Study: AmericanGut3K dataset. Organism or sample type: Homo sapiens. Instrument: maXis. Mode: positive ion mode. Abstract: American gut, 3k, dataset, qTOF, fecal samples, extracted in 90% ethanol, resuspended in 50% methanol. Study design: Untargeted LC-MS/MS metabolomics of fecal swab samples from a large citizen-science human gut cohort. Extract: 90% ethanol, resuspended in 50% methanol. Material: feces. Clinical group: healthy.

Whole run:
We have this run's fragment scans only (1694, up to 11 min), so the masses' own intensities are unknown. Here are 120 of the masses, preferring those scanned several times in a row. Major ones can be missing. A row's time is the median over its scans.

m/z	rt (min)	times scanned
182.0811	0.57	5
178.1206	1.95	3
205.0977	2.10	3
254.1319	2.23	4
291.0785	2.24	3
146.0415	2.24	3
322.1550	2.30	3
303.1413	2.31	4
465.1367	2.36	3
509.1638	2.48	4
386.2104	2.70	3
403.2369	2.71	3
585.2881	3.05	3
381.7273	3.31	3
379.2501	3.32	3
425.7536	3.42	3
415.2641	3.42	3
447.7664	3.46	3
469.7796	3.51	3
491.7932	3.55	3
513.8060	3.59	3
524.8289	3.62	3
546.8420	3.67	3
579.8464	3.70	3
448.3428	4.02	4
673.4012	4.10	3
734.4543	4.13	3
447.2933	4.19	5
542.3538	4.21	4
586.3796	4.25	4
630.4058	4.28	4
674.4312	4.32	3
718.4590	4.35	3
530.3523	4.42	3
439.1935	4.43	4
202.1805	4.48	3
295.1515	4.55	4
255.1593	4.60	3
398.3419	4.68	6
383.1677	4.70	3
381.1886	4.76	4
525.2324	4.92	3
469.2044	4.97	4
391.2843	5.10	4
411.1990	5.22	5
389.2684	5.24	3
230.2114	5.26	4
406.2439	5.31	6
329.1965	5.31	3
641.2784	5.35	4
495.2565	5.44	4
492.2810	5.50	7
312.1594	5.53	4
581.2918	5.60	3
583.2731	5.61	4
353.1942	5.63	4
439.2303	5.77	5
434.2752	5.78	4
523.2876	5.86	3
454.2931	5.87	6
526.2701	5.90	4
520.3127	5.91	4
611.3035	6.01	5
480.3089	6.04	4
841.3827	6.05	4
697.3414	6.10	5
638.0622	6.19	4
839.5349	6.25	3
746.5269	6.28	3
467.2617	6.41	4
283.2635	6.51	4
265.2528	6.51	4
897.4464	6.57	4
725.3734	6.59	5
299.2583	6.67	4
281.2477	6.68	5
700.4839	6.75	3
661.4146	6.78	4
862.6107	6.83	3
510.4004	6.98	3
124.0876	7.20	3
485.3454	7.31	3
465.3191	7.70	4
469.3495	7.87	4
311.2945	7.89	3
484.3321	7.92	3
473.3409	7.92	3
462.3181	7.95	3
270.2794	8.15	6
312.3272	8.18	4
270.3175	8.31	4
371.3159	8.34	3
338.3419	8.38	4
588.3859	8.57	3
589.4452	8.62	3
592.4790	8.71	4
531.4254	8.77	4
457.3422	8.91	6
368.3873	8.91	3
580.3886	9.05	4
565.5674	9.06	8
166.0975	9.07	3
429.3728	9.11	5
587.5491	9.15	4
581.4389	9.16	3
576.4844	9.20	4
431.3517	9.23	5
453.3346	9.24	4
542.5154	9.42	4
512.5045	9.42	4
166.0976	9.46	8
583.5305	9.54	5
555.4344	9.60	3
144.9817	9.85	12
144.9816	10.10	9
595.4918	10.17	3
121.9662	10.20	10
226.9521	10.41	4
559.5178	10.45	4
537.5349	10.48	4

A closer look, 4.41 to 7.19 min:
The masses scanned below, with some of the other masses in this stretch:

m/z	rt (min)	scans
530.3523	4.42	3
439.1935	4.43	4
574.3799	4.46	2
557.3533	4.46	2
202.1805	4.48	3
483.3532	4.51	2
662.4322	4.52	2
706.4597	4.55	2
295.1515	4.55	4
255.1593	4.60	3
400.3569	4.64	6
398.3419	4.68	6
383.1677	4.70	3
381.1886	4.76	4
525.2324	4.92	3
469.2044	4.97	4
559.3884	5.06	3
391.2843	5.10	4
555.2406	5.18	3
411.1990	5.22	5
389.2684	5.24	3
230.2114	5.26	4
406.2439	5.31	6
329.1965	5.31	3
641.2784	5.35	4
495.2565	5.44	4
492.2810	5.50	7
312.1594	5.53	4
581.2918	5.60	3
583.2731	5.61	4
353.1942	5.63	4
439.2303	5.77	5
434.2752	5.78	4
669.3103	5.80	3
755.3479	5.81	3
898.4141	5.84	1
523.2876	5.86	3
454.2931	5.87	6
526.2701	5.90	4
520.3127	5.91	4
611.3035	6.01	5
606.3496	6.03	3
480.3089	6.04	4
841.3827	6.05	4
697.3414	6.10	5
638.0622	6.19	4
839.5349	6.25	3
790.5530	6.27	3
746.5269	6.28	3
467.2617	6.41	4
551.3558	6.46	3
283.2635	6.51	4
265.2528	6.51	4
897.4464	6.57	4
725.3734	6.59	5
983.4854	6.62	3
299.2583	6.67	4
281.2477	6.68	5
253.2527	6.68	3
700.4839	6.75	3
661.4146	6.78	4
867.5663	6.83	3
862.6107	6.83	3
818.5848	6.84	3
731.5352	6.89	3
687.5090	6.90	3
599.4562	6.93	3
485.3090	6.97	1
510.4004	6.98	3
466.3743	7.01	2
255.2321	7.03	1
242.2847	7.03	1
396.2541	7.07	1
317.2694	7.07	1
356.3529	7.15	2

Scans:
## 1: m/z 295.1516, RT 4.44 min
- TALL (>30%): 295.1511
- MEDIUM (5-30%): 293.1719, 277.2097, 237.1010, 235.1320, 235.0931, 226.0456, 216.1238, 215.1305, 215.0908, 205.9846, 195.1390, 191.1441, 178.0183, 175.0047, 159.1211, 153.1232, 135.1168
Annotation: Best ion formula, uncertain: C14H24NaO5+.

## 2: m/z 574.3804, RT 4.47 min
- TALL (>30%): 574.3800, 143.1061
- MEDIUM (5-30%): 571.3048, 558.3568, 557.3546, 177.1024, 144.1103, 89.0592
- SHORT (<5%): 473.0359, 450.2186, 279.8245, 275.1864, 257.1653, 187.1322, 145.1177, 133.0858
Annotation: [M+NH4]+ of C26H52O12; best candidate, uncertain: CCCCCC(=O)OCCOCCOCCOCCOCCOCCOCCOCCOCCOCCO. Confidence 0.66. Class: Fatty Acyls.
Peak formulas, by exact mass: 89.0592 C4H9O2+; 143.1061 C8H15O2+; 275.1864 C14H27O5+; 557.3546 C26H53O12+; 574.3800 precursor
Ranked candidates for C26H52O12 [M+NH4]+: CCCCCC(=O)OCCOCCOCCOCCOCCOCCOCCOCCOCCOCCO: 66%; CCC(C)(C)C(=O)OCCOCCOCCOCCOCCOCCOCCOCCOCCOCCO: 4%; not listed: 30%

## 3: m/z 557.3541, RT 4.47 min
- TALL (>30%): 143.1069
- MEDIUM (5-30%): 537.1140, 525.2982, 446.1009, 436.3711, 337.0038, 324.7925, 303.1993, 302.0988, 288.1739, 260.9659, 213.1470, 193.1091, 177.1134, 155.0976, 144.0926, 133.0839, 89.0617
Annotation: Appears at about the same time as scan 2, and the two masses fit one molecule, C26H52O12, as [M+NH4]+ there and [M+H]+ here. The ion is then C26H53O12+.
Peak formulas, by exact mass: 143.1069 C8H15O2+; 213.1470 C12H21O3+

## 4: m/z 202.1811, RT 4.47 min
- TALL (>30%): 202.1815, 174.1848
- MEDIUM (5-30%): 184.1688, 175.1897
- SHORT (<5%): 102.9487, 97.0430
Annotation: Neutral losses: CO to 174.1848. Fragments with one fitting formula: 174.1848 C10H24NO+.

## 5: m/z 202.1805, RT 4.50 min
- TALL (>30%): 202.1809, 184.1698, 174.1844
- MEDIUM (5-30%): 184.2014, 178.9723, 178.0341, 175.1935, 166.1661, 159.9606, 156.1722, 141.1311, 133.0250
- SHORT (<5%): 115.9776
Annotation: C11H24NO2+; most likely C11H23NO2 as [M+H]+. No structure assigned.

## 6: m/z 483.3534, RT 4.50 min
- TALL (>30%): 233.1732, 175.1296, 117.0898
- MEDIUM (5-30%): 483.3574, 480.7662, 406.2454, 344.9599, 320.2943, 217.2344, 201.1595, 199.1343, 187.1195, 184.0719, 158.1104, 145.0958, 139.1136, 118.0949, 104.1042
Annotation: Likely PPG (8), CC(O)COC(C)COC(C)COC(C)COC(C)COC(C)COC(C)COC(C)CO (C24H50O9, [M+H]+). Confidence 0.83. Class: Organooxygen compounds.
Peak formulas, by exact mass: 117.0898 C6H13O2+; 233.1732 C12H25O4+; 483.3574 precursor
Ranked candidates for C24H50O9 [M+H]+: PPG (8), CC(O)COC(C)COC(C)COC(C)COC(C)COC(C)COC(C)COC(C)CO: 83%; CC(O)COC(C)COC(C)COC(C)COCC(C)OCC(C)OCC(C)OCC(C)O: 3%; not listed: 14%

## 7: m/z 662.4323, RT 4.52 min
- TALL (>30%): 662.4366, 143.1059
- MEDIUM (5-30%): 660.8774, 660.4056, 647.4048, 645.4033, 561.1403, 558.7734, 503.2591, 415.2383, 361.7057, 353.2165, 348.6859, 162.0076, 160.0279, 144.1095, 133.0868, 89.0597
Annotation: Neutral losses: NH3 to 645.4033. Fragments with one fitting formula: 89.0597 C4H9O2+.

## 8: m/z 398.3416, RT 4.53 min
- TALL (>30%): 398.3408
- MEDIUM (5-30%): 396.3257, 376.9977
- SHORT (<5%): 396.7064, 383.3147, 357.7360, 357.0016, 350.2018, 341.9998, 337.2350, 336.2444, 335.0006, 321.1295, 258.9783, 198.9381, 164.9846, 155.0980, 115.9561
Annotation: Best ion formula, uncertain: C27H44NO+.

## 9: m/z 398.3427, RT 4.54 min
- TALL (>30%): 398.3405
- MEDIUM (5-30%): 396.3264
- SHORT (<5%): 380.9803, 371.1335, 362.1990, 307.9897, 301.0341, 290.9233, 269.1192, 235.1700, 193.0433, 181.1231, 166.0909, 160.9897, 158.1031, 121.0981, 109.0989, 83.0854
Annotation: Ion formula C27H44NO+; adduct and structure open. A better scan would help confirm this.

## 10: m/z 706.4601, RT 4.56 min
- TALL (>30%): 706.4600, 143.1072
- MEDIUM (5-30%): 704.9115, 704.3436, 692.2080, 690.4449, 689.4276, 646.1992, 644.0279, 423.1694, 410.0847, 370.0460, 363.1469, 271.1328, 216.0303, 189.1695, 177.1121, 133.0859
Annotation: Best ion formula, uncertain: C32H68NO15+. A better scan would help confirm this. Confidence 0.80.
Peak formulas, by exact mass: 143.1072 C8H15O2+; 177.1121 C8H17O4+; 271.1328 C17H19O3+; 363.1469 C12H27O12+; 423.1694 C14H31O14+; 689.4276 C32H65O15+; 706.4600 precursor

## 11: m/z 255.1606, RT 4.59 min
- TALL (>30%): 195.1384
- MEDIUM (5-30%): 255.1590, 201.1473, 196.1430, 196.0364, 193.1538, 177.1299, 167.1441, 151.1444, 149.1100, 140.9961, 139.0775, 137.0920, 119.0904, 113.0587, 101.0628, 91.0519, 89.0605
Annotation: Best ion formula, uncertain: C14H23O4+. A better scan would help confirm this. Confidence 0.76.
Peak formulas, by exact mass: 113.0587 C6H9O2+; 195.1384 C12H19O2+; 201.1473 C11H21O3+; 255.1590 precursor

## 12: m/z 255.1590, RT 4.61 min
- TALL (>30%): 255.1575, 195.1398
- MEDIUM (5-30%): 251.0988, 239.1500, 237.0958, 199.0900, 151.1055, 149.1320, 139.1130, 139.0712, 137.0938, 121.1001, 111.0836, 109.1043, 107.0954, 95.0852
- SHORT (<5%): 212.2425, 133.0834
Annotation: Best ion formula, uncertain: C14H23O4+.

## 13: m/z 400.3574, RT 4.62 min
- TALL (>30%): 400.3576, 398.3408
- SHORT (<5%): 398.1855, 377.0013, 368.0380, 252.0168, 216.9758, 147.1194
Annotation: Ion formula C27H46NO+; adduct and structure open. A better scan would help confirm this.

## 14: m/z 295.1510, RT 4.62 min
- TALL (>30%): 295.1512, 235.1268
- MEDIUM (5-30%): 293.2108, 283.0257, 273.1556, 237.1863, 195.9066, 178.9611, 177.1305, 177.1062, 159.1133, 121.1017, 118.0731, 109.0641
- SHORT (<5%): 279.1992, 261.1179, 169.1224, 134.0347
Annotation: Best ion formula, uncertain: C14H24NaO5+. A better scan would help confirm this.

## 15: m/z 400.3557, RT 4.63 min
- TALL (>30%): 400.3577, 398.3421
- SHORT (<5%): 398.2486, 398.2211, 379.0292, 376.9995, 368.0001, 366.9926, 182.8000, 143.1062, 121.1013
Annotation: Best ion formula, uncertain: C27H46NO+. A better scan would help confirm this.

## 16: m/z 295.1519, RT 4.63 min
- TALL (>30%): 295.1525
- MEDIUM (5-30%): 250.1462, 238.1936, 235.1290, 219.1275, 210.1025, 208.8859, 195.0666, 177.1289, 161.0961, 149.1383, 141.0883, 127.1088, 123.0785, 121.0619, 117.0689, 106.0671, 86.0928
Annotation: Best ion formula, uncertain: C14H24NaO5+. A better scan would help confirm this.

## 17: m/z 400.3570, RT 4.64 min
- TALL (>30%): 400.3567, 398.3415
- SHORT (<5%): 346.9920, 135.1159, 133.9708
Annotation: Ion formula C27H46NO+; adduct and structure open. A better scan would help confirm this.

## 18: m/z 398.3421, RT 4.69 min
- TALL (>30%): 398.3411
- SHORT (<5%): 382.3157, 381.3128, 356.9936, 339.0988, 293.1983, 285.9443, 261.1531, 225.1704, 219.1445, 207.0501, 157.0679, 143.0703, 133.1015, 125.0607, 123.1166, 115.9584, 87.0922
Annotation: Best ion formula, uncertain: C27H44NO+. A better scan would help confirm this.

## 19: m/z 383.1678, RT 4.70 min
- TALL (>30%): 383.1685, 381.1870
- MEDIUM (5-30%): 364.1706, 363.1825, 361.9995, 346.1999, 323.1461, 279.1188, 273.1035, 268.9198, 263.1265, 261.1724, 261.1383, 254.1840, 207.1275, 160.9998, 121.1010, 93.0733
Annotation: Best ion formula, uncertain: C17H28NaO8+.

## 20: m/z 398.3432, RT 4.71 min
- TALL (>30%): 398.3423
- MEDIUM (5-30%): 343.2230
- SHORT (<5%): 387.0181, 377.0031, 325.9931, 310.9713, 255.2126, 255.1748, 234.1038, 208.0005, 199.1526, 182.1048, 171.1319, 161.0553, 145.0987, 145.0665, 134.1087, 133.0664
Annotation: Best ion formula, uncertain: C27H44NO+. A better scan would help confirm this.

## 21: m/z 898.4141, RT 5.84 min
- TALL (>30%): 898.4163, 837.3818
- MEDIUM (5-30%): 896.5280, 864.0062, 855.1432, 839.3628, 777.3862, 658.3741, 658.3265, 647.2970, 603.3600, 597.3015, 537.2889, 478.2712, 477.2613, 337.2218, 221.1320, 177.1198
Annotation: Best ion formula, uncertain: C42H66NaO19+. What was isolated is the M+1 isotope of that ion. Confidence 0.76.

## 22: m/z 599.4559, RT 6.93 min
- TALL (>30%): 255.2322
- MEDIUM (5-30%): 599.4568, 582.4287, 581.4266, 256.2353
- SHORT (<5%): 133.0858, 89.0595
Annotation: Best ion formula, uncertain: C31H65O10+. What was isolated is the M+2 isotope of that ion. Confidence 0.51.

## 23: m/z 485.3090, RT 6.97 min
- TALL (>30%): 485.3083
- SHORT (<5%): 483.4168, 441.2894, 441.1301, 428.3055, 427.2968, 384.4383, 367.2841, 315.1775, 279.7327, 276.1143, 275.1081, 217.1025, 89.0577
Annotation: Best ion formula, uncertain: C24H46NaO8+. A better scan would help confirm this.

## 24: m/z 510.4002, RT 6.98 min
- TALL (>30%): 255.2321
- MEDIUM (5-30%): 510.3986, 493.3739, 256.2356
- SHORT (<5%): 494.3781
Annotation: [M+NH4]+ of C26H52O8; a weak lead is CCCCCCCCCCCCCC(=O)OCCOCCOCCOCCOCCOCCO or something close to it. Confidence 0.60. Class: Fatty Acyls.
Peak formulas, by exact mass: 255.2321 C16H31O2+; 493.3739 C26H53O8+; 510.3986 precursor

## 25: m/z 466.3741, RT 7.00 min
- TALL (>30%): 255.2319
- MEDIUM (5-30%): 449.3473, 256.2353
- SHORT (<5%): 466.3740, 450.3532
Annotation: [M+NH4]+ of C24H48O7; a weak lead is CCCCCCCCCCCCCC(=O)OCCOCCOCCOCCOCCO or something close to it. Confidence 0.67. Class: Fatty Acyls.
Peak formulas, by exact mass: 255.2319 C16H31O2+; 449.3473 C24H49O7+; 466.3740 precursor

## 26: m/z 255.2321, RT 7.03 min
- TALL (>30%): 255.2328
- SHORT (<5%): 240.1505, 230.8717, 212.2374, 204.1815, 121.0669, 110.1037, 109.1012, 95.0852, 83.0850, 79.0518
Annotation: C16H31O2+; most likely C16H30O2 as [M+H]+. No structure assigned.

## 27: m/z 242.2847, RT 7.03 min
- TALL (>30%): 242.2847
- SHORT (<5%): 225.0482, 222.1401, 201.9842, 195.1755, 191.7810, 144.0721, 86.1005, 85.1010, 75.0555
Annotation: Ion formula C16H36N+; adduct and structure open.

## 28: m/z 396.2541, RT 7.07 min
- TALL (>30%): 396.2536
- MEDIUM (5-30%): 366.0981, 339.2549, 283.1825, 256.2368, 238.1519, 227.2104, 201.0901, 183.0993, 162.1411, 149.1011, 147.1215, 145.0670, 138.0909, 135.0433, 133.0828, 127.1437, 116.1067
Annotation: C25H34NO3+; most likely C25H33NO3 as [M+H]+. No structure assigned.

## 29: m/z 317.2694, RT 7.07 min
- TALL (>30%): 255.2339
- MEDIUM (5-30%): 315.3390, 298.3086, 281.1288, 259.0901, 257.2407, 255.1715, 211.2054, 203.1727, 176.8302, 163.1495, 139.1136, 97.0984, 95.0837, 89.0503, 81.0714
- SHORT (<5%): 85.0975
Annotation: Ion formula C18H37O4+; adduct and structure open. A better scan would help confirm this.

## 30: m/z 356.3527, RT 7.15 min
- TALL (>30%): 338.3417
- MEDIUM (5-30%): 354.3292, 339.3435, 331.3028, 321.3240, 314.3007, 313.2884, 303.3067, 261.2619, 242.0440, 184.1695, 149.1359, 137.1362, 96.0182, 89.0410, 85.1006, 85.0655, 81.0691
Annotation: C22H46NO2+; most likely C22H45NO2 as [M+H]+. No structure assigned. Confidence 0.77.
Peak formulas, by exact mass: 81.0691 C6H9+; 85.0655 C5H9O+; 85.1006 C6H13+; 184.1695 C11H22NO+; 338.3417 C22H44NO+

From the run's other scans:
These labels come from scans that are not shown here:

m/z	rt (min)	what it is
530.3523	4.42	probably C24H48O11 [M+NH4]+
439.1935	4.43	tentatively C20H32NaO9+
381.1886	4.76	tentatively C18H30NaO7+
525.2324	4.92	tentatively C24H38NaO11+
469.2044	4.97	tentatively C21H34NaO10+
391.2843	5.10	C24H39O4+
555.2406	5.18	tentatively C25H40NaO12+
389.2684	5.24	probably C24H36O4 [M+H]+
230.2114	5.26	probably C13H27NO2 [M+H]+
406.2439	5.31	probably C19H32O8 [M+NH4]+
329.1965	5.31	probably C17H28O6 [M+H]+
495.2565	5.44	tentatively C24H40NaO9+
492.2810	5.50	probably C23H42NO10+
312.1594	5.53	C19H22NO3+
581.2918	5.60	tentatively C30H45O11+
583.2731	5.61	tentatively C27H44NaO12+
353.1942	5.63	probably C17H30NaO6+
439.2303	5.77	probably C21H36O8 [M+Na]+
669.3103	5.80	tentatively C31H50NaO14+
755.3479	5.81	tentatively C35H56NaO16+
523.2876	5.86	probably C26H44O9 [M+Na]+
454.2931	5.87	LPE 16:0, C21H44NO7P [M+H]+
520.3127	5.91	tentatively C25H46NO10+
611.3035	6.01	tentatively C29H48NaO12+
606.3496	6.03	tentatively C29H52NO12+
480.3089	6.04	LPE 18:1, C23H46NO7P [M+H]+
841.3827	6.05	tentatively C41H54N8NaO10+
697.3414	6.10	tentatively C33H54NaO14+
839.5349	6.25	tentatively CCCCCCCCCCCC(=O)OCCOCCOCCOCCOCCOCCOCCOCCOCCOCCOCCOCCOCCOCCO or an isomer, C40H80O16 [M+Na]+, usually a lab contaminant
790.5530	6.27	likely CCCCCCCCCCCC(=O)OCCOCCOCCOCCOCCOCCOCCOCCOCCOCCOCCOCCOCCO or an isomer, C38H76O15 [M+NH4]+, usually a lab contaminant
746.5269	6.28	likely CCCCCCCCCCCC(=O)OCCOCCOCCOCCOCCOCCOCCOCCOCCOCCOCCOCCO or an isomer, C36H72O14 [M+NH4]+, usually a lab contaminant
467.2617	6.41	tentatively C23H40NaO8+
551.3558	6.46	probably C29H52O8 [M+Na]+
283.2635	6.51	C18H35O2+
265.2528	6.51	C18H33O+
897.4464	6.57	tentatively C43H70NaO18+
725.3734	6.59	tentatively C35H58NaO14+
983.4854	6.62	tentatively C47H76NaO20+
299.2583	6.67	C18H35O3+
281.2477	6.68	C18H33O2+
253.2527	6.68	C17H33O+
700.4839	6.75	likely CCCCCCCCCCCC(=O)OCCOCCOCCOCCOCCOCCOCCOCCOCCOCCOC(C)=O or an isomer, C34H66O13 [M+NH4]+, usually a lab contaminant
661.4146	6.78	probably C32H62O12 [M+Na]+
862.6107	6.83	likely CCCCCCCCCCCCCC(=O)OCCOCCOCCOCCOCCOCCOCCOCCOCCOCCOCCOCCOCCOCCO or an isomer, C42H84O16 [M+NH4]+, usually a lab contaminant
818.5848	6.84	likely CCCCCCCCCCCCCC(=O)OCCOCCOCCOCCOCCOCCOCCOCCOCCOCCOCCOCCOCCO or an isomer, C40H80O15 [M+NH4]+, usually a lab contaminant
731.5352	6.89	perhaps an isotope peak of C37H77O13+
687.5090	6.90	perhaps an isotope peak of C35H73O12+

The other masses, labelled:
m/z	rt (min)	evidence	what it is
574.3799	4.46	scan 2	tentatively CCCCCC(=O)OCCOCCOCCOCCOCCOCCOCCOCCOCCOCCO, C26H52O12 [M+NH4]+, usually a lab contaminant
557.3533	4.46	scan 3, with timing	probably [M+H]+ of the molecule that gives 574.3799 (tentatively CCCCCC(=O)OCCOCCOCCOCCOCCOCCOCCOCCOCCOCCO), usually a lab contaminant
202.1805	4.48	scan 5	probably C11H23NO2 [M+H]+
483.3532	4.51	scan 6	likely PPG (8), C24H50O9 [M+H]+, usually a lab contaminant
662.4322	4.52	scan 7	no label
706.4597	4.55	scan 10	tentatively C32H68NO15+
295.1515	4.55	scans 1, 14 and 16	tentatively C14H24NaO5+
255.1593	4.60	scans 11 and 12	tentatively C14H23O4+
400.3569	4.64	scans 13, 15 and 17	probably C27H46NO+
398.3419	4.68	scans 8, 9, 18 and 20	tentatively C27H44NO+
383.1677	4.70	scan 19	tentatively C17H28NaO8+
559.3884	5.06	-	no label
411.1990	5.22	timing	probably [M+Na]+ of the molecule that gives 406.2439 (C19H32O8)
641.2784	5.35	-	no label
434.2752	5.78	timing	probably [M+NH4]+ of the molecule that gives 439.2303 (C21H36O8)
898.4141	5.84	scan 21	perhaps an isotope peak of C42H66NaO19+
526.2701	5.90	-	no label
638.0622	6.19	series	probably a PEG-type polymer or detergent, in a series with steps of C2H4O
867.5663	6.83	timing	probably [M+Na]+ of the molecule that gives 862.6107 (C42H84O16), usually a lab contaminant
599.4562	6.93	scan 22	perhaps an isotope peak of C31H65O10+
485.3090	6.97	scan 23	tentatively C24H46NaO8+
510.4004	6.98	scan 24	tentatively CCCCCCCCCCCCCC(=O)OCCOCCOCCOCCOCCOCCO or an isomer, C26H52O8 [M+NH4]+, usually a lab contaminant
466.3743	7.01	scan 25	tentatively CCCCCCCCCCCCCC(=O)OCCOCCOCCOCCOCCO or an isomer, C24H48O7 [M+NH4]+, usually a lab contaminant
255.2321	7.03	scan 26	probably C16H30O2 [M+H]+
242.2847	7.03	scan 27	probably C16H36N+
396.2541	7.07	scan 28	probably C25H33NO3 [M+H]+
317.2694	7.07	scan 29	probably C18H37O4+
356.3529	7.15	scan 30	probably C22H45NO2 [M+H]+

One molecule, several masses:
- At 4.46 min, 2 masses probably come from one molecule, tentatively CCCCCC(=O)OCCOCCOCCOCCOCCOCCOCCOCCOCCOCCO (C26H52O12), usually a lab contaminant: 574.3799 [M+NH4]+ and 557.3533 [M+H]+.
- At 5.31 min, 2 masses probably come from one molecule, C19H32O8: 406.2439 [M+NH4]+ and 411.1990 [M+Na]+.
- At 5.77 min, 2 masses probably come from one molecule, C21H36O8: 439.2303 [M+Na]+ and 434.2752 [M+NH4]+.
- At 6.83 min, 2 masses probably come from one molecule, likely CCCCCCCCCCCCCC(=O)OCCOCCOCCOCCOCCOCCOCCOCCOCCOCCOCCOCCOCCOCCO or an isomer (C42H84O16), usually a lab contaminant: 862.6107 [M+NH4]+ and 867.5663 [M+Na]+.